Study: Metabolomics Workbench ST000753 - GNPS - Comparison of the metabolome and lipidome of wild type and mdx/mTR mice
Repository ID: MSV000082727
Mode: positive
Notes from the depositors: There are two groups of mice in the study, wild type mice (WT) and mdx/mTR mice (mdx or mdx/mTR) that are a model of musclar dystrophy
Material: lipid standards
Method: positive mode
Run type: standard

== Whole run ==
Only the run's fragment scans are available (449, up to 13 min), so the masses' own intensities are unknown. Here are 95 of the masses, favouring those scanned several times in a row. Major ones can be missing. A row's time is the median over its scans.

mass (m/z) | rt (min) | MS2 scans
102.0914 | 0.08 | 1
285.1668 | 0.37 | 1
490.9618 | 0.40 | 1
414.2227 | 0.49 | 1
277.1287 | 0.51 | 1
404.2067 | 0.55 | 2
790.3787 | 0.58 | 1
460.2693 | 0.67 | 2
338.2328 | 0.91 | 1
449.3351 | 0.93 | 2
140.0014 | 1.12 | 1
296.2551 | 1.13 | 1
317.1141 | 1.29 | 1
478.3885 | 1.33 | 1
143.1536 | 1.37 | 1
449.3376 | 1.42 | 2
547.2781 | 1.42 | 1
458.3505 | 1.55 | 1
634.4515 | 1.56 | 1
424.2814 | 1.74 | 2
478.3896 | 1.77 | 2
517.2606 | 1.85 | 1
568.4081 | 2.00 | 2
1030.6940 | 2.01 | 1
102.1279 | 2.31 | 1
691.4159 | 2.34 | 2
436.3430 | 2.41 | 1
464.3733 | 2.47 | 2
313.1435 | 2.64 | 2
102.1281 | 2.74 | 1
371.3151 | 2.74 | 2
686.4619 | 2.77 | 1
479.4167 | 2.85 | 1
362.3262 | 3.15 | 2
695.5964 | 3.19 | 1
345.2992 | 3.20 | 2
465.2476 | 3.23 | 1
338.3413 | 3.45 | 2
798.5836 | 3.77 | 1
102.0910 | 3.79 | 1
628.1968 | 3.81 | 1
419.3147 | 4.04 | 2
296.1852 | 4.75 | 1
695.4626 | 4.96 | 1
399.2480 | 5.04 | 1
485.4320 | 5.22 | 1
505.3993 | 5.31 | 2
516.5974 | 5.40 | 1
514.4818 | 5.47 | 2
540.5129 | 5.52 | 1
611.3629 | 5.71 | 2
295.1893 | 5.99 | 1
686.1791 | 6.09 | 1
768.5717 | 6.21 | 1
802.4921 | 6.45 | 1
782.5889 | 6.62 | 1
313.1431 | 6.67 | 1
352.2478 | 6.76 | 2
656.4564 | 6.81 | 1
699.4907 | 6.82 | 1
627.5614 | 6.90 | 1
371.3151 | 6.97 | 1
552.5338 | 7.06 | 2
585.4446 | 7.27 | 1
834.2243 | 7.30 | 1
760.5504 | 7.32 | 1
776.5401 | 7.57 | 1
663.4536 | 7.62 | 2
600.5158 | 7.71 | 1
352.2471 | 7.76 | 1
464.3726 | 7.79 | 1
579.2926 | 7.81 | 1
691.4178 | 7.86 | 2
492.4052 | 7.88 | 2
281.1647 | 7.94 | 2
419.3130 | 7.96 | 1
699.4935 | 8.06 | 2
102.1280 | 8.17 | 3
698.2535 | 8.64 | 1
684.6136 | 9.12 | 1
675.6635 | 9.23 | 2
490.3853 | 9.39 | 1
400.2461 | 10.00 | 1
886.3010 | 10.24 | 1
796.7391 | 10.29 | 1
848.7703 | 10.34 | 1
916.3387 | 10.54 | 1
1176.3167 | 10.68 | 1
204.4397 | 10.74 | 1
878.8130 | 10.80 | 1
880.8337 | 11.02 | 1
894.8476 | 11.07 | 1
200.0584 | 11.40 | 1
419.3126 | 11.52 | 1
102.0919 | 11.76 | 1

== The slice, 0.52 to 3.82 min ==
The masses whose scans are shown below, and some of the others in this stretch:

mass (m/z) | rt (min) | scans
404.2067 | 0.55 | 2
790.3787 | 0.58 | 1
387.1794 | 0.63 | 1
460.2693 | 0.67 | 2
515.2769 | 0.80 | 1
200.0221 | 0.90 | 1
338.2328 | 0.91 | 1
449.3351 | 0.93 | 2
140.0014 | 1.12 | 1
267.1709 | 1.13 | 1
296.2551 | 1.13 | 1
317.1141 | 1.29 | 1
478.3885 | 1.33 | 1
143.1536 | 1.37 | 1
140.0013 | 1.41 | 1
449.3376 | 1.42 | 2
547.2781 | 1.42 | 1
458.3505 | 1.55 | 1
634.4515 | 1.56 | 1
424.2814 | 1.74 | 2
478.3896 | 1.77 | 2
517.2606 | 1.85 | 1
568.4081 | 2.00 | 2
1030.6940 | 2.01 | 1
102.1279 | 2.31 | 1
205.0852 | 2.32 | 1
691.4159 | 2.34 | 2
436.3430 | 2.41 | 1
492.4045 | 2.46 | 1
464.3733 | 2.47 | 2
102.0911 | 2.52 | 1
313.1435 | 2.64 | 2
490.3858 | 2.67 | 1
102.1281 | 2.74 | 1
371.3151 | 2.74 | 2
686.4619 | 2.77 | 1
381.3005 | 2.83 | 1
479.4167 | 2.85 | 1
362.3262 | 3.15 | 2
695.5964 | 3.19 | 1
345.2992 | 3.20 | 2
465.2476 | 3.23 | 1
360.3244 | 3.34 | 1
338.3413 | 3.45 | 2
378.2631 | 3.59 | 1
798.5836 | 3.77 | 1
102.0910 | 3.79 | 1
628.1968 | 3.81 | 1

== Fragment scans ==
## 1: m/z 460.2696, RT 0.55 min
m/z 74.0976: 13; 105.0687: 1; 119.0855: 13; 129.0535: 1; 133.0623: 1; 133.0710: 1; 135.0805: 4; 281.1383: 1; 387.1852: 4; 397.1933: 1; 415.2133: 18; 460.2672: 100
Fragments with one fitting formula: 135.0805 C9H11O+, 119.0855 C9H11+.

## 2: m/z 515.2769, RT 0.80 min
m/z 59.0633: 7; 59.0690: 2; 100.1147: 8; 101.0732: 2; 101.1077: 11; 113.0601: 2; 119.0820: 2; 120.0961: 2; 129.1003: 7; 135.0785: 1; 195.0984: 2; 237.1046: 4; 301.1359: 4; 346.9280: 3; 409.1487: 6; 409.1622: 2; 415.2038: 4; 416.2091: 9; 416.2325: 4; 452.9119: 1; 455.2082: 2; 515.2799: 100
Fragments with one fitting formula: 113.0601 C6H9O2+, 101.1077 C5H13N2+.

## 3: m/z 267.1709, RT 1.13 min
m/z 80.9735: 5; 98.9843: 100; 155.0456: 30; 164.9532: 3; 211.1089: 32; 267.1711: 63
Tributyl phosphate, CCCCOP(=O)(OCCCC)OCCCC; C12H27O4P, [M+H]+. No standard was run. Likely class: Organic phosphoric acids and derivatives.
Fragment ions:
- m/z 267.1711 precursor
- m/z 211.1089 C8H20O4P+
- m/z 98.9843 H4O4P+
- m/z 80.9735 H2O3P+
Candidates for C12H27O4P [M+H]+, with the chance of each:
- 0.92 Tributyl phosphate, CCCCOP(=O)(OCCCC)OCCCC
- 0.08 other

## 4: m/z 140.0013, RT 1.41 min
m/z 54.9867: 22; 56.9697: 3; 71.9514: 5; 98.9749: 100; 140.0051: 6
Likely inorganic or metal-containing ion.

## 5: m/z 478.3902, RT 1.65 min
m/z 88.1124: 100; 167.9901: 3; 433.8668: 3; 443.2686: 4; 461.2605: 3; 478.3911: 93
Composition C29H52NO4+; not identified further. This scan alone may not settle the call.
Fragment ions:
- m/z 478.3911 precursor
- m/z 88.1124 C5H14N+

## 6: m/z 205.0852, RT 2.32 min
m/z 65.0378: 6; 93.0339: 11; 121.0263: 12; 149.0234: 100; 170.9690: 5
[M+H-H2O]+ of C12H14O4; probably Monobutyl phthalate, CCCCOC(=O)c1ccccc1C(=O)O or a near isomer. Likely class: Benzene and substituted derivatives.
Fragment ions:
- m/z 149.0234 C8H5O3+
- m/z 93.0339 C6H5O+
- m/z 65.0378 C5H5+
Candidates for C12H14O4 [M+H-H2O]+, with the chance of each:
- 0.39 Monobutyl phthalate, CCCCOC(=O)c1ccccc1C(=O)O
- 0.61 other

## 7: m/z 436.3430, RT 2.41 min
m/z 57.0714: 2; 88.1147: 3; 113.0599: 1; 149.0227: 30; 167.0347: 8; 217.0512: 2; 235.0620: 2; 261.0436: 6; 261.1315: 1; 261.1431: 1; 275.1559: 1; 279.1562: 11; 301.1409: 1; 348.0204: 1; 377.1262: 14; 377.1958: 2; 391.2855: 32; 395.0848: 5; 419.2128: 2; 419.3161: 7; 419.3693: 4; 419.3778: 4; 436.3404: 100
Mass differences fit NH3 to 419.3161, C2H7N to 391.2855.

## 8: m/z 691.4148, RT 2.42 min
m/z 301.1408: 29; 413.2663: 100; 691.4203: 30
Tentative composition C40H60NaO8+. This scan alone may not settle the call.
Fragment ions:
- m/z 691.4203 precursor
- m/z 413.2663 C24H38NaO4+
- m/z 301.1408 C16H22NaO4+

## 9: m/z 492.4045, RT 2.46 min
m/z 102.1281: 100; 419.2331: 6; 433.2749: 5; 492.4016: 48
Tentative composition C30H54NO4+. This spectrum alone may not be enough to confirm it.

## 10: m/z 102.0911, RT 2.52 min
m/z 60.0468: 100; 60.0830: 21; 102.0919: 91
Tentative composition C5H12NO+.

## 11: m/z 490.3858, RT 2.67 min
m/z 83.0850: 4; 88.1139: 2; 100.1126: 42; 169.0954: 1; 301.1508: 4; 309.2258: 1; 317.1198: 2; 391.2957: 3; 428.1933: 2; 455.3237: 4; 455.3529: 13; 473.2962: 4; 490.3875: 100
Fragments with one fitting formula: 100.1126 C6H14N+, 83.0850 C6H11+.

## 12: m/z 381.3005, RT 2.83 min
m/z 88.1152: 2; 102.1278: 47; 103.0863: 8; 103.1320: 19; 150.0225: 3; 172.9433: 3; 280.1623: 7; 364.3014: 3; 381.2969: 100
Fragments with one fitting formula: 103.0863 C4H11N2O+, 102.1278 C6H16N+.

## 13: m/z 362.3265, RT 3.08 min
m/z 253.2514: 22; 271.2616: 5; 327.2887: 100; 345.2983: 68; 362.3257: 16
Probably MG 17:0, C20H40O4, as [M+NH4]+.
Fragment ions:
- m/z 362.3257 precursor
- m/z 345.2983 C20H41O4+
- m/z 327.2887 C20H39O3+
- m/z 253.2514 C17H33O+

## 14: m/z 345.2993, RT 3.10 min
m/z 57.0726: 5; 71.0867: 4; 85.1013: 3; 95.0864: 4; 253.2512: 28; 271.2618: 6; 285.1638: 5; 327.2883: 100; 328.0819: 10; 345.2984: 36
Appears at about the same time as scan 13, and together they fit one molecule, C20H40O4, as [M+NH4]+ there and [M+H]+ here. Tentatively the lipid MG 17:0 (C20H40O4, [M+H]+).
Fragment ions:
- m/z 345.2984 precursor
- m/z 327.2883 C20H39O3+
- m/z 271.2618 C17H35O2+

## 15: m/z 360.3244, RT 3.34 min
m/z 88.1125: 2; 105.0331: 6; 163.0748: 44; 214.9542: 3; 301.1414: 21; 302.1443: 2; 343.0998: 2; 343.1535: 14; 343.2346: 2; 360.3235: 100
Composition C22H43NNaO+; not identified further. Another ion of the same compound would help confirm this.

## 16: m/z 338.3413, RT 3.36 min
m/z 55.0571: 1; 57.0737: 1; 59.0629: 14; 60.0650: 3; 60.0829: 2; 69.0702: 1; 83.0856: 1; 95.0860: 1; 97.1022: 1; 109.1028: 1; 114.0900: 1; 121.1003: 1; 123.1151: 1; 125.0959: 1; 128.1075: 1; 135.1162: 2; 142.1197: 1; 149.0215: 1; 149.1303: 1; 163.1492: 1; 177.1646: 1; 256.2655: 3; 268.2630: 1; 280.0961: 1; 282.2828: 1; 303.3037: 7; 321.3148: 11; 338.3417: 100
Composition C22H44NO+; not identified further.

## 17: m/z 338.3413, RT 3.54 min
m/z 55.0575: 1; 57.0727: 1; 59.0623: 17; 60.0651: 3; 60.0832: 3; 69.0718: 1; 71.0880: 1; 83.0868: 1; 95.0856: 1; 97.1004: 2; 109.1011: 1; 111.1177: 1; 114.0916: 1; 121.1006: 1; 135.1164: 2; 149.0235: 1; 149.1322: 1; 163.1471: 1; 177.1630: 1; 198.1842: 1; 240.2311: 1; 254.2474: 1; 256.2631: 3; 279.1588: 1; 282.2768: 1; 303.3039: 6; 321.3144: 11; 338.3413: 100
Composition C22H44NO+; not identified further. Likely class: Fatty Acyls.
Fragment ions:
- m/z 338.3413 precursor
- m/z 321.3144 C22H41O+
- m/z 303.3039 C22H39+
- m/z 256.2631 C16H34NO+
- m/z 254.2474 C16H32NO+
- m/z 198.1842 C12H24NO+
- m/z 177.1630 C13H21+
- m/z 163.1471 C12H19+
- m/z 149.1322 C11H17+
- m/z 135.1164 C10H15+
- m/z 121.1006 C9H13+
- m/z 114.0916 C6H12NO+
- m/z 111.1177 C8H15+
- m/z 109.1011 C8H13+
- m/z 97.1004 C7H13+
- m/z 95.0856 C7H11+

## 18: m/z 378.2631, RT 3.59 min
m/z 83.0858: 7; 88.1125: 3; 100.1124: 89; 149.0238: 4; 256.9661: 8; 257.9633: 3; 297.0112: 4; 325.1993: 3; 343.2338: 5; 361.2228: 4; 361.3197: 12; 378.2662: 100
Ranked ion formulas (unconfirmed): C22H36NO4+ 0.56. Assuming C22H36NO4+: assigned product ions: 149.0238 C8H5O3+, 100.1124 C6H14N+, 83.0858 C6H11+.

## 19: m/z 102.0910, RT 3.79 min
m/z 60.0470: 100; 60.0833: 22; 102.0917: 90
Tentative composition C5H12NO+.

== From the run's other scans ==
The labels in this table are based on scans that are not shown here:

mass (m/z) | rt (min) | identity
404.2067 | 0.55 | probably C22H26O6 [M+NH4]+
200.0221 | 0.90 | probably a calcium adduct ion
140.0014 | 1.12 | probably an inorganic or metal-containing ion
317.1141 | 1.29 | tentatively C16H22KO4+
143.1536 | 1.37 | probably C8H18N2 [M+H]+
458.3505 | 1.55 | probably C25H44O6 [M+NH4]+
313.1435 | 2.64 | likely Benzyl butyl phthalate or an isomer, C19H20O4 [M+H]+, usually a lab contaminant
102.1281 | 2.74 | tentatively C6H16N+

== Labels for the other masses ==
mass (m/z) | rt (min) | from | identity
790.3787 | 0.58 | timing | probably [2M+NH4]+ of the molecule that gives 404.2067 (C22H26O6)
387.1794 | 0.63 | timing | probably [M+H]+ of the molecule that gives 404.2067 (C22H26O6)
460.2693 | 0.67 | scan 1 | not assigned
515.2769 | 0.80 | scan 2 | not assigned
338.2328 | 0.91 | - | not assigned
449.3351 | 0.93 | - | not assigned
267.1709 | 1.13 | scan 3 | Tributyl phosphate, C12H27O4P [M+H]+, usually a lab contaminant
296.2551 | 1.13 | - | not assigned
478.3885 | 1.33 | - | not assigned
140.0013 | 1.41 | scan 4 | probably an inorganic or metal-containing ion
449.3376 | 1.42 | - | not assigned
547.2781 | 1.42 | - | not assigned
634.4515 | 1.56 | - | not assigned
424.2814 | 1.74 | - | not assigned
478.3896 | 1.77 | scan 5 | probably C29H52NO4+
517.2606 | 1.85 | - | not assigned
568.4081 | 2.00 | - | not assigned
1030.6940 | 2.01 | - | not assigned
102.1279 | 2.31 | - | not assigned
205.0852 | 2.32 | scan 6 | likely Monobutyl phthalate or an isomer, C12H14O4 [M+H-H2O]+, usually a lab contaminant
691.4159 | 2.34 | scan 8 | tentatively C40H60NaO8+
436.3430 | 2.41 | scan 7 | not assigned
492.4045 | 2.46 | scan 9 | tentatively C30H54NO4+
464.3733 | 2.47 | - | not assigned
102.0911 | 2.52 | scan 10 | tentatively C5H12NO+
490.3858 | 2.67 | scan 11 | not assigned
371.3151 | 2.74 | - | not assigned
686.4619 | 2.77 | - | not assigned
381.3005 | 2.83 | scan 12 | not assigned
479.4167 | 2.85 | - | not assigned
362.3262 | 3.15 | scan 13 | likely MG 17:0, C20H40O4 [M+NH4]+
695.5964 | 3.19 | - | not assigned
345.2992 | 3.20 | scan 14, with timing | probably [M+H]+ of the molecule that gives 362.3262 (likely MG 17:0)
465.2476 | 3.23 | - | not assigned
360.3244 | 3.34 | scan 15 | probably C22H43NNaO+
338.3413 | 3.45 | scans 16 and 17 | probably C22H44NO+
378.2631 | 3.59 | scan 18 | not assigned
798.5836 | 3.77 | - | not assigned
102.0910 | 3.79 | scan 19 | tentatively C5H12NO+
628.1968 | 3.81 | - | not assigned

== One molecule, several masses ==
- At 0.55 min, 3 masses probably come from one molecule, C22H26O6: 404.2067 [M+NH4]+, 387.1794 [M+H]+ and 790.3787 [2M+NH4]+.
- At 3.15 min, 2 masses probably come from one molecule, likely MG 17:0 (C20H40O4): 362.3262 [M+NH4]+ and 345.2992 [M+H]+.